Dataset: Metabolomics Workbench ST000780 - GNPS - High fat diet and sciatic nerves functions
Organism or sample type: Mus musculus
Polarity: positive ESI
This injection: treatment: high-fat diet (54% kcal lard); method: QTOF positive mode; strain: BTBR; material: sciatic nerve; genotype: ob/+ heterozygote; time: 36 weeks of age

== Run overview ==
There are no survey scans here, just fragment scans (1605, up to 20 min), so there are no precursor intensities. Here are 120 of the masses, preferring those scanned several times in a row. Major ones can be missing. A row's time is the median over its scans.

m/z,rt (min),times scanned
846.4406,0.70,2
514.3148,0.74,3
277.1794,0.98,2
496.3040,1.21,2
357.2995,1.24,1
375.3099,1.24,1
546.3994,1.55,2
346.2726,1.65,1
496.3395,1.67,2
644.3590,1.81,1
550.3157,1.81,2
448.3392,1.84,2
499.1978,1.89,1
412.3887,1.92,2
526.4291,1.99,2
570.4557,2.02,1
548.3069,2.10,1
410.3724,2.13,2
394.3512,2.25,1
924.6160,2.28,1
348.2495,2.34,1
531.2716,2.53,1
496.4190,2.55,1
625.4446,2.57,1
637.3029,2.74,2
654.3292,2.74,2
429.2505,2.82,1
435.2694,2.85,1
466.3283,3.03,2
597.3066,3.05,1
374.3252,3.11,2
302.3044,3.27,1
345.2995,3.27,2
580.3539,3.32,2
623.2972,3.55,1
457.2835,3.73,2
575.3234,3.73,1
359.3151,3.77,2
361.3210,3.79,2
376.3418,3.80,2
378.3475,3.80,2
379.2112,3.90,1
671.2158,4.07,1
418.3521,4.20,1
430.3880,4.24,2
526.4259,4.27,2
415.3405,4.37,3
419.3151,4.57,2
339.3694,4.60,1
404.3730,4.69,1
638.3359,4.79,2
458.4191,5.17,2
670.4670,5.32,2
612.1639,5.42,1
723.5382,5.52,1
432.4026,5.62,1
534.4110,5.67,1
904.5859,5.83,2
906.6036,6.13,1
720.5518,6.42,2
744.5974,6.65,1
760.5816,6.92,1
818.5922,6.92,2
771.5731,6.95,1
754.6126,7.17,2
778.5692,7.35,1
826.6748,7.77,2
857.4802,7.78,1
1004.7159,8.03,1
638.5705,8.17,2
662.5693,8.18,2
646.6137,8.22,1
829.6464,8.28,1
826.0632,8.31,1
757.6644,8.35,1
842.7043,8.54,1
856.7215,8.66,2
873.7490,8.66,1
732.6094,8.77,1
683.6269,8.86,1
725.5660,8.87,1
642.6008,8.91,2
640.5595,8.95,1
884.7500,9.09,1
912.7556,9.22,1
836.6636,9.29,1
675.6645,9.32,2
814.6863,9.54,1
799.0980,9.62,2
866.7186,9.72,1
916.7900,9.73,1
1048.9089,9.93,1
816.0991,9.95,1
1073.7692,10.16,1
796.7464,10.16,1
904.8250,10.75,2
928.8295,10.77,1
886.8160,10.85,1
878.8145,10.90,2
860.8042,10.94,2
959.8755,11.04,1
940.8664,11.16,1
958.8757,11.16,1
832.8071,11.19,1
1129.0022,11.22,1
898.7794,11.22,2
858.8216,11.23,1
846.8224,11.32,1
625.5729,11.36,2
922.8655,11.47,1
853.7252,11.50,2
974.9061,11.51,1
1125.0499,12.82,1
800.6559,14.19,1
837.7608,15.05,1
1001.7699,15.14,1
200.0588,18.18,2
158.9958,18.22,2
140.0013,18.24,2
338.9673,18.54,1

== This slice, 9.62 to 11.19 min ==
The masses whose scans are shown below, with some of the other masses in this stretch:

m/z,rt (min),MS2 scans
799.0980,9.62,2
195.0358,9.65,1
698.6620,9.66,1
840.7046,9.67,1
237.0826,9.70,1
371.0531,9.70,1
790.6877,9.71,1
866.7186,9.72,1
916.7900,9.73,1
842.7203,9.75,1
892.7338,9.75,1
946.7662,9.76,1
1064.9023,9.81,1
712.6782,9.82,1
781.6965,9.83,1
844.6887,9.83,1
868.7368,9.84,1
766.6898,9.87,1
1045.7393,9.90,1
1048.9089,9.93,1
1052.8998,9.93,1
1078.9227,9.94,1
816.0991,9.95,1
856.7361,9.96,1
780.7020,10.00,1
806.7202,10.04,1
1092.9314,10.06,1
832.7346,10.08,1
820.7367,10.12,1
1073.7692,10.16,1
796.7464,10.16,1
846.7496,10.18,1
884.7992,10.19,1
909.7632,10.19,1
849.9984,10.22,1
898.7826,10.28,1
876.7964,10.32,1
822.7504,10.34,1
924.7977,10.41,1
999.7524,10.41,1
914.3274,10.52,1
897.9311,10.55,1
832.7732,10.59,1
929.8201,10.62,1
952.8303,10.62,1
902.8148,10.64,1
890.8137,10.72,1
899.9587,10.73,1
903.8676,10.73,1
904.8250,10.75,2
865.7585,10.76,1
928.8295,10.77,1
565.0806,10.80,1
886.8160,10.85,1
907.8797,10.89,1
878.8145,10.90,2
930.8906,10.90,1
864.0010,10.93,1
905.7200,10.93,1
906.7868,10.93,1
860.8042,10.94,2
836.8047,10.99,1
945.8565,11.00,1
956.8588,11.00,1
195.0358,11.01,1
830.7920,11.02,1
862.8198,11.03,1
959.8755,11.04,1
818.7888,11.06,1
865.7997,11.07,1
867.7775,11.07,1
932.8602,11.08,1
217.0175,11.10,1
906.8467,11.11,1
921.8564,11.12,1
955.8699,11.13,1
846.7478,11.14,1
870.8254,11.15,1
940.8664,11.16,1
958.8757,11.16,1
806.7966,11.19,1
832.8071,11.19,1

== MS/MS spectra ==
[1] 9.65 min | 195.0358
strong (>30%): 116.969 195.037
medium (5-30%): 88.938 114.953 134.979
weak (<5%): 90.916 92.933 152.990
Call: Reads as inorganic or metal-containing ion.

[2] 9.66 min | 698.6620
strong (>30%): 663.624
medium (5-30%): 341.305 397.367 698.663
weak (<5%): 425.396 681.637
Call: The ion is C43H88NO5+. A better scan would help confirm this.

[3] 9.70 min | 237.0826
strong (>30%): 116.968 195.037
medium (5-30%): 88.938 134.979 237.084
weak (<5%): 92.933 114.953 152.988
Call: Reads as inorganic or metal-containing ion.

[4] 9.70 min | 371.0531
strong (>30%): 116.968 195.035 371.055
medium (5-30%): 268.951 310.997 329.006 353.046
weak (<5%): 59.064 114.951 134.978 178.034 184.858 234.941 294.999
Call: Reads as metal adduct ion.

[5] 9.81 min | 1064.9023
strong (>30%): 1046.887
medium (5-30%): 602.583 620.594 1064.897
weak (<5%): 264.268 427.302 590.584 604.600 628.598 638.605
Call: Ion C64H122NO10+, likely [M+H]+ of C64H121NO10; structure open.

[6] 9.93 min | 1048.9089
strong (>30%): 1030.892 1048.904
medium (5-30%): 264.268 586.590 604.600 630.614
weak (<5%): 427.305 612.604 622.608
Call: Tentative composition C64H122NO9+.

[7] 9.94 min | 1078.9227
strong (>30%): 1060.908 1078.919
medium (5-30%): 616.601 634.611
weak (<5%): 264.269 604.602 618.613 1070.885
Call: Ion C65H124NO10+, likely [M+H]+ of C65H123NO10; structure open.
Ranked candidates for C65H123NO10 [M+H]+:
0.23 CCCCCCC=CCCCCCCCCCC(=O)OC1C(OCC(NC(=O)C(O)CCCCCCCCCCCCCCCCCCCCCC)C(O)C=CCCCCCCCCCCCC)OC(CO)C(O)C1O
0.03 CCCCCCCCC=CCCCCCCCC(=O)OC1C(OCC(NC(=O)C(O)CCCCCCCCCCCCCCCCCCCCC)C(O)C=CCCCCCCCCCCCCC)OC(CO)C(O)C1O (in silico)
0.74 not listed
Fragment ions:
1078.919 precursor
1060.908 C65H122NO9+
634.611 C41H80NO3+
616.601 C41H78NO2+

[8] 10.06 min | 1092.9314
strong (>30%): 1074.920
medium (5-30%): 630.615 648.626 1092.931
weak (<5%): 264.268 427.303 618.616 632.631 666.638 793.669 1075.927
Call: The ion is C66H126NO10+.

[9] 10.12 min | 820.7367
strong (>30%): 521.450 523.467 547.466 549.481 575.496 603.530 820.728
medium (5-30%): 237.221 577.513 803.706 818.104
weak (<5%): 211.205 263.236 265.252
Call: The ion is C51H98NO6+. A better scan would help confirm this. Much of the strong signal is not assigned to this ion.

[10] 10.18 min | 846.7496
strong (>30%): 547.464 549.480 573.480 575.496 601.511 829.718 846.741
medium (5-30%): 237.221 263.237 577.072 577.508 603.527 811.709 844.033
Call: The ion is C53H100NO6+. A better scan would help confirm this.

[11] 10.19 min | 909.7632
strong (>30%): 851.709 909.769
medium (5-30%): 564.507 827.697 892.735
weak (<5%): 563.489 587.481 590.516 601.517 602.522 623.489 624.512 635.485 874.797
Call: Tentative composition C58H102NO6+.

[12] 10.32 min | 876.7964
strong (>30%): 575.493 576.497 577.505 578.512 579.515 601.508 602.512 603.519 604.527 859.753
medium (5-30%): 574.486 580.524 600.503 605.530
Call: No confident formula. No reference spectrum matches.

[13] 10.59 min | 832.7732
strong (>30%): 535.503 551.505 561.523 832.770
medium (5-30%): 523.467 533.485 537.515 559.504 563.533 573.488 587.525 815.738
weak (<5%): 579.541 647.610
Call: Tentative composition C53H102NO5+. A better scan would help confirm this.

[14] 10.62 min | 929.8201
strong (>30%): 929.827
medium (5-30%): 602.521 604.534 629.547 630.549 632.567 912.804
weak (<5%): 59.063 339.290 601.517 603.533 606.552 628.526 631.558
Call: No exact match. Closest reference: TG 54:4 ([M+NH4]+ 900.8015), shifted by +29.0265 (+CH3N). That gives C58H105NO6 ([M+NH4]+). The link is tentative.
Fragment ions:
929.827 precursor
630.549 C40H72NO4+
604.534 C38H70NO4+
339.290 C21H39O3+

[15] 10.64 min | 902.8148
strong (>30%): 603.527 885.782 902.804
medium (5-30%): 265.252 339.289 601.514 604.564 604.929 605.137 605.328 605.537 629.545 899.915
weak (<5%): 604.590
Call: The ion is C57H108NO6+. A better scan would help confirm this.

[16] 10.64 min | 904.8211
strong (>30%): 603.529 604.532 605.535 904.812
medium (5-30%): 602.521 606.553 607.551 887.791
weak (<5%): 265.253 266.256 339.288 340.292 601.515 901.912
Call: The ion is C57H108NO6+. The selected precursor is its M+2 isotope peak.

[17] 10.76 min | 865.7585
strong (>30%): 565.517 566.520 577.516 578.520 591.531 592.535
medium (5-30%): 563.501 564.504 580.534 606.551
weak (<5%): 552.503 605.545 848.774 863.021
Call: The ion is C55H102NaO5+. This ion alone may not settle the call.

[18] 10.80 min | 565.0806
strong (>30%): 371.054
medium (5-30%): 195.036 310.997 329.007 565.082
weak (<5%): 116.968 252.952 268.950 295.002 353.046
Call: Ranked ion formulas (unconfirmed): C27H22N2O8PS+, score 0.11. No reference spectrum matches.

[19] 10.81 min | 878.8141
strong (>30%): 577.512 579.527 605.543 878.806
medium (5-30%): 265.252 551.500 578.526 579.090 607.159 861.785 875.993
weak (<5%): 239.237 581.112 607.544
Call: The ion is C55H108NO6+. A better scan would help confirm this.

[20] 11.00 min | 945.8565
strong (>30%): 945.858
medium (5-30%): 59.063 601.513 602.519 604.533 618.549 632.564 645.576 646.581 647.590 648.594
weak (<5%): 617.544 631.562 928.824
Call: Tentative composition C60H114NO6+. The selected precursor is its M+1 isotope peak.

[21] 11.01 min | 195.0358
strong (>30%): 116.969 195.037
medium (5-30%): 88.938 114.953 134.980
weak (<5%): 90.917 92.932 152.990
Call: Reads as inorganic or metal-containing ion.

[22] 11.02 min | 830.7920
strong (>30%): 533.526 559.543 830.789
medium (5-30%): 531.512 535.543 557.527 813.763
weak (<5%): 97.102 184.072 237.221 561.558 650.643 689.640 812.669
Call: No confident formula. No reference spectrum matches. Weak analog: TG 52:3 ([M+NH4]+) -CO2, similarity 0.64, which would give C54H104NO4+.

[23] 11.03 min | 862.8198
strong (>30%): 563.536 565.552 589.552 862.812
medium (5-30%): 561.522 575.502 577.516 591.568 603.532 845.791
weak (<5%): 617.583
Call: The ion is C55H108NO5+.

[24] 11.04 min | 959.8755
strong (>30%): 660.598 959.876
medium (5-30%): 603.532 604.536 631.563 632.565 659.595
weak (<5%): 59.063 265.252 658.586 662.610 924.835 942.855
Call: No confident formula. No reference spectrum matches. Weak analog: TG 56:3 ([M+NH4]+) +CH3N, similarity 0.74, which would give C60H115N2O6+.

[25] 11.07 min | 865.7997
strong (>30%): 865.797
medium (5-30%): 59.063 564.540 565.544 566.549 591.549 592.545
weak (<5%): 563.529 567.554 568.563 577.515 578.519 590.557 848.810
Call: Tentative composition C53H105N2O6+. This ion alone may not settle the call.
Fragment ions:
865.797 precursor
591.549 C37H71N2O3+
578.519 C36H68NO4+
577.515 C32H69N2O6+
568.563 C36H74NO3+
566.549 C36H72NO3+

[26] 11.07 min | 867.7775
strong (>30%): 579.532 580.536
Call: The ion is C55H104NaO5+. This ion alone may not settle the call.

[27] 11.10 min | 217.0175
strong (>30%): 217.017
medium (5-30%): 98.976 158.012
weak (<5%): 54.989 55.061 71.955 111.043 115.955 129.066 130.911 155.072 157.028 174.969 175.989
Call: Likely iron adduct ion: FeC10H11NO+.

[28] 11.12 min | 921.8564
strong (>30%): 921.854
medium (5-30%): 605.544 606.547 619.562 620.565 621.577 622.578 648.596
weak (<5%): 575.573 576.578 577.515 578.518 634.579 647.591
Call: Tentative composition C58H114NO6+. The selected precursor is its M+1 isotope peak.

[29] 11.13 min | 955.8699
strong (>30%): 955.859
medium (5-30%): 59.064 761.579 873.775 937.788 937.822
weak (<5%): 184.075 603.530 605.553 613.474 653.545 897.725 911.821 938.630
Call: Tentative composition C61H115N2O5+. This ion alone may not settle the call.

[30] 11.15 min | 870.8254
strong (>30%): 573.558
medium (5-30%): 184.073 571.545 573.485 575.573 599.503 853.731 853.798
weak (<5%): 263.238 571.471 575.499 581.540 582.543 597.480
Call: Ion C57H108NO4+, likely [M+NH4]+ of C57H104O4; structure open.
Fragment ions:
853.798 C57H105O4+
575.573 C39H75O2+
573.558 C39H73O2+
573.485 C37H65O4+
571.545 C39H71O2+

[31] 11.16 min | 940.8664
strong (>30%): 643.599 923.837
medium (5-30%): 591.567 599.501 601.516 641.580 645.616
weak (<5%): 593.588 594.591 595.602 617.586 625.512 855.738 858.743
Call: Ion C61H114NO5+, likely [M+NH4]+ of C61H110O5; structure open.
Fragment ions:
923.837 C61H111O5+
645.616 C43H81O3+
643.599 C43H79O3+
601.516 C39H69O4+
599.501 C39H67O4+

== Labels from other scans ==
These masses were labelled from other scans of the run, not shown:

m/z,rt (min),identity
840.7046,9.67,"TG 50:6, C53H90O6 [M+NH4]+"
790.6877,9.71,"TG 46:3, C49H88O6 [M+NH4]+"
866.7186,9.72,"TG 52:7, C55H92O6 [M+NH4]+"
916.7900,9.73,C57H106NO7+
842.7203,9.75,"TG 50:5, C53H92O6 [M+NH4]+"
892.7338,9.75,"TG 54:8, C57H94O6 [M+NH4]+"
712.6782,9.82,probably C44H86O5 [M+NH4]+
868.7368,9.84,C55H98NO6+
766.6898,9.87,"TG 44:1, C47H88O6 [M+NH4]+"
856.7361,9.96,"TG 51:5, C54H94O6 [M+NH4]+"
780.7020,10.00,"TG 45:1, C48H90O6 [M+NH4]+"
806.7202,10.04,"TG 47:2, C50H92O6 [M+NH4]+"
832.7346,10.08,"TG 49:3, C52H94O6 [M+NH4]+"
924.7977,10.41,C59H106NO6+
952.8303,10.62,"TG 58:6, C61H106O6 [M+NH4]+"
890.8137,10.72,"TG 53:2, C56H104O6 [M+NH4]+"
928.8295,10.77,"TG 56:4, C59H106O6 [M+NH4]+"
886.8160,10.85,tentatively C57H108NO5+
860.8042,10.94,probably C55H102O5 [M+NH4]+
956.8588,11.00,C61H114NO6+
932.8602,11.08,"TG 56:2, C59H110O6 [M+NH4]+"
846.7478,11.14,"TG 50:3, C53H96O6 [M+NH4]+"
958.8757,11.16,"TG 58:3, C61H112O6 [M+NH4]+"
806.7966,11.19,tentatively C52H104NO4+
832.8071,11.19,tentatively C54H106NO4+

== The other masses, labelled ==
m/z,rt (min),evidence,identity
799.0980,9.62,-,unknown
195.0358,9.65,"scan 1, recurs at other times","probably an inorganic or metal-containing ion (perhaps background, or a peak's tail)"
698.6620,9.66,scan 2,probably C43H88NO5+
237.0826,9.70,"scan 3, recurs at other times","probably an inorganic or metal-containing ion (perhaps background, or a peak's tail)"
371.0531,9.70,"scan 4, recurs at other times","probably a metal adduct ion (perhaps background, or a peak's tail)"
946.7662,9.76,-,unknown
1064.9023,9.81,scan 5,probably C64H121NO10 [M+H]+
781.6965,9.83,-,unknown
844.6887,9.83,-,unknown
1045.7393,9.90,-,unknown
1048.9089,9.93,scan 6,tentatively C64H122NO9+
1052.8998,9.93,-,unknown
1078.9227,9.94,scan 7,probably C65H123NO10 [M+H]+
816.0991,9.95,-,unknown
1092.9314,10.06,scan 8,probably C66H126NO10+
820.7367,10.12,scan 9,probably C51H98NO6+ (the spectrum may be mixed)
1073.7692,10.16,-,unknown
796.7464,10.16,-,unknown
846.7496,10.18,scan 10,probably C53H100NO6+
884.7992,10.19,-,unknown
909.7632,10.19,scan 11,perhaps an isotope peak of C58H102NO6+
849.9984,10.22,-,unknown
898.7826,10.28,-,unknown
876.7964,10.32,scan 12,unknown
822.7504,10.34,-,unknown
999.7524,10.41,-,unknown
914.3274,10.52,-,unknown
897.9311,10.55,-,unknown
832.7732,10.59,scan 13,tentatively C53H102NO5+
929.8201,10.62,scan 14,probably C58H105NO6 [M+NH4]+
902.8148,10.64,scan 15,probably C57H108NO6+
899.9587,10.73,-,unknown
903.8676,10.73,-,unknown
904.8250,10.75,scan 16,perhaps an isotope peak of C57H108NO6+
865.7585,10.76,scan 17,probably C55H102NaO5+
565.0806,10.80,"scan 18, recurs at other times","unknown (perhaps background, or a peak's tail)"
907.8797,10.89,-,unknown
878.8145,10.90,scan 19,probably C55H108NO6+
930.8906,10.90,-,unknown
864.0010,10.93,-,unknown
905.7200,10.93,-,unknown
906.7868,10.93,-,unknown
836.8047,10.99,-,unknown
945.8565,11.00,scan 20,perhaps an isotope peak of C60H114NO6+
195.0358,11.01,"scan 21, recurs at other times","probably an inorganic or metal-containing ion (perhaps background, or a peak's tail)"
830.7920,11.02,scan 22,unknown
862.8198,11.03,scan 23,probably C55H108NO5+
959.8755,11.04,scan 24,unknown
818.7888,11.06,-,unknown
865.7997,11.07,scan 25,tentatively C53H105N2O6+
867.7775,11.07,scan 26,probably C55H104NaO5+
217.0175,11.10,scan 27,probably an iron adduct ion
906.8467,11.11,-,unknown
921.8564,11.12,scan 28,perhaps an isotope peak of C58H114NO6+
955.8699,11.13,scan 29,tentatively C61H115N2O5+
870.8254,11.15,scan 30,probably C57H104O4 [M+NH4]+
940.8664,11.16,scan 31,probably C61H110O5 [M+NH4]+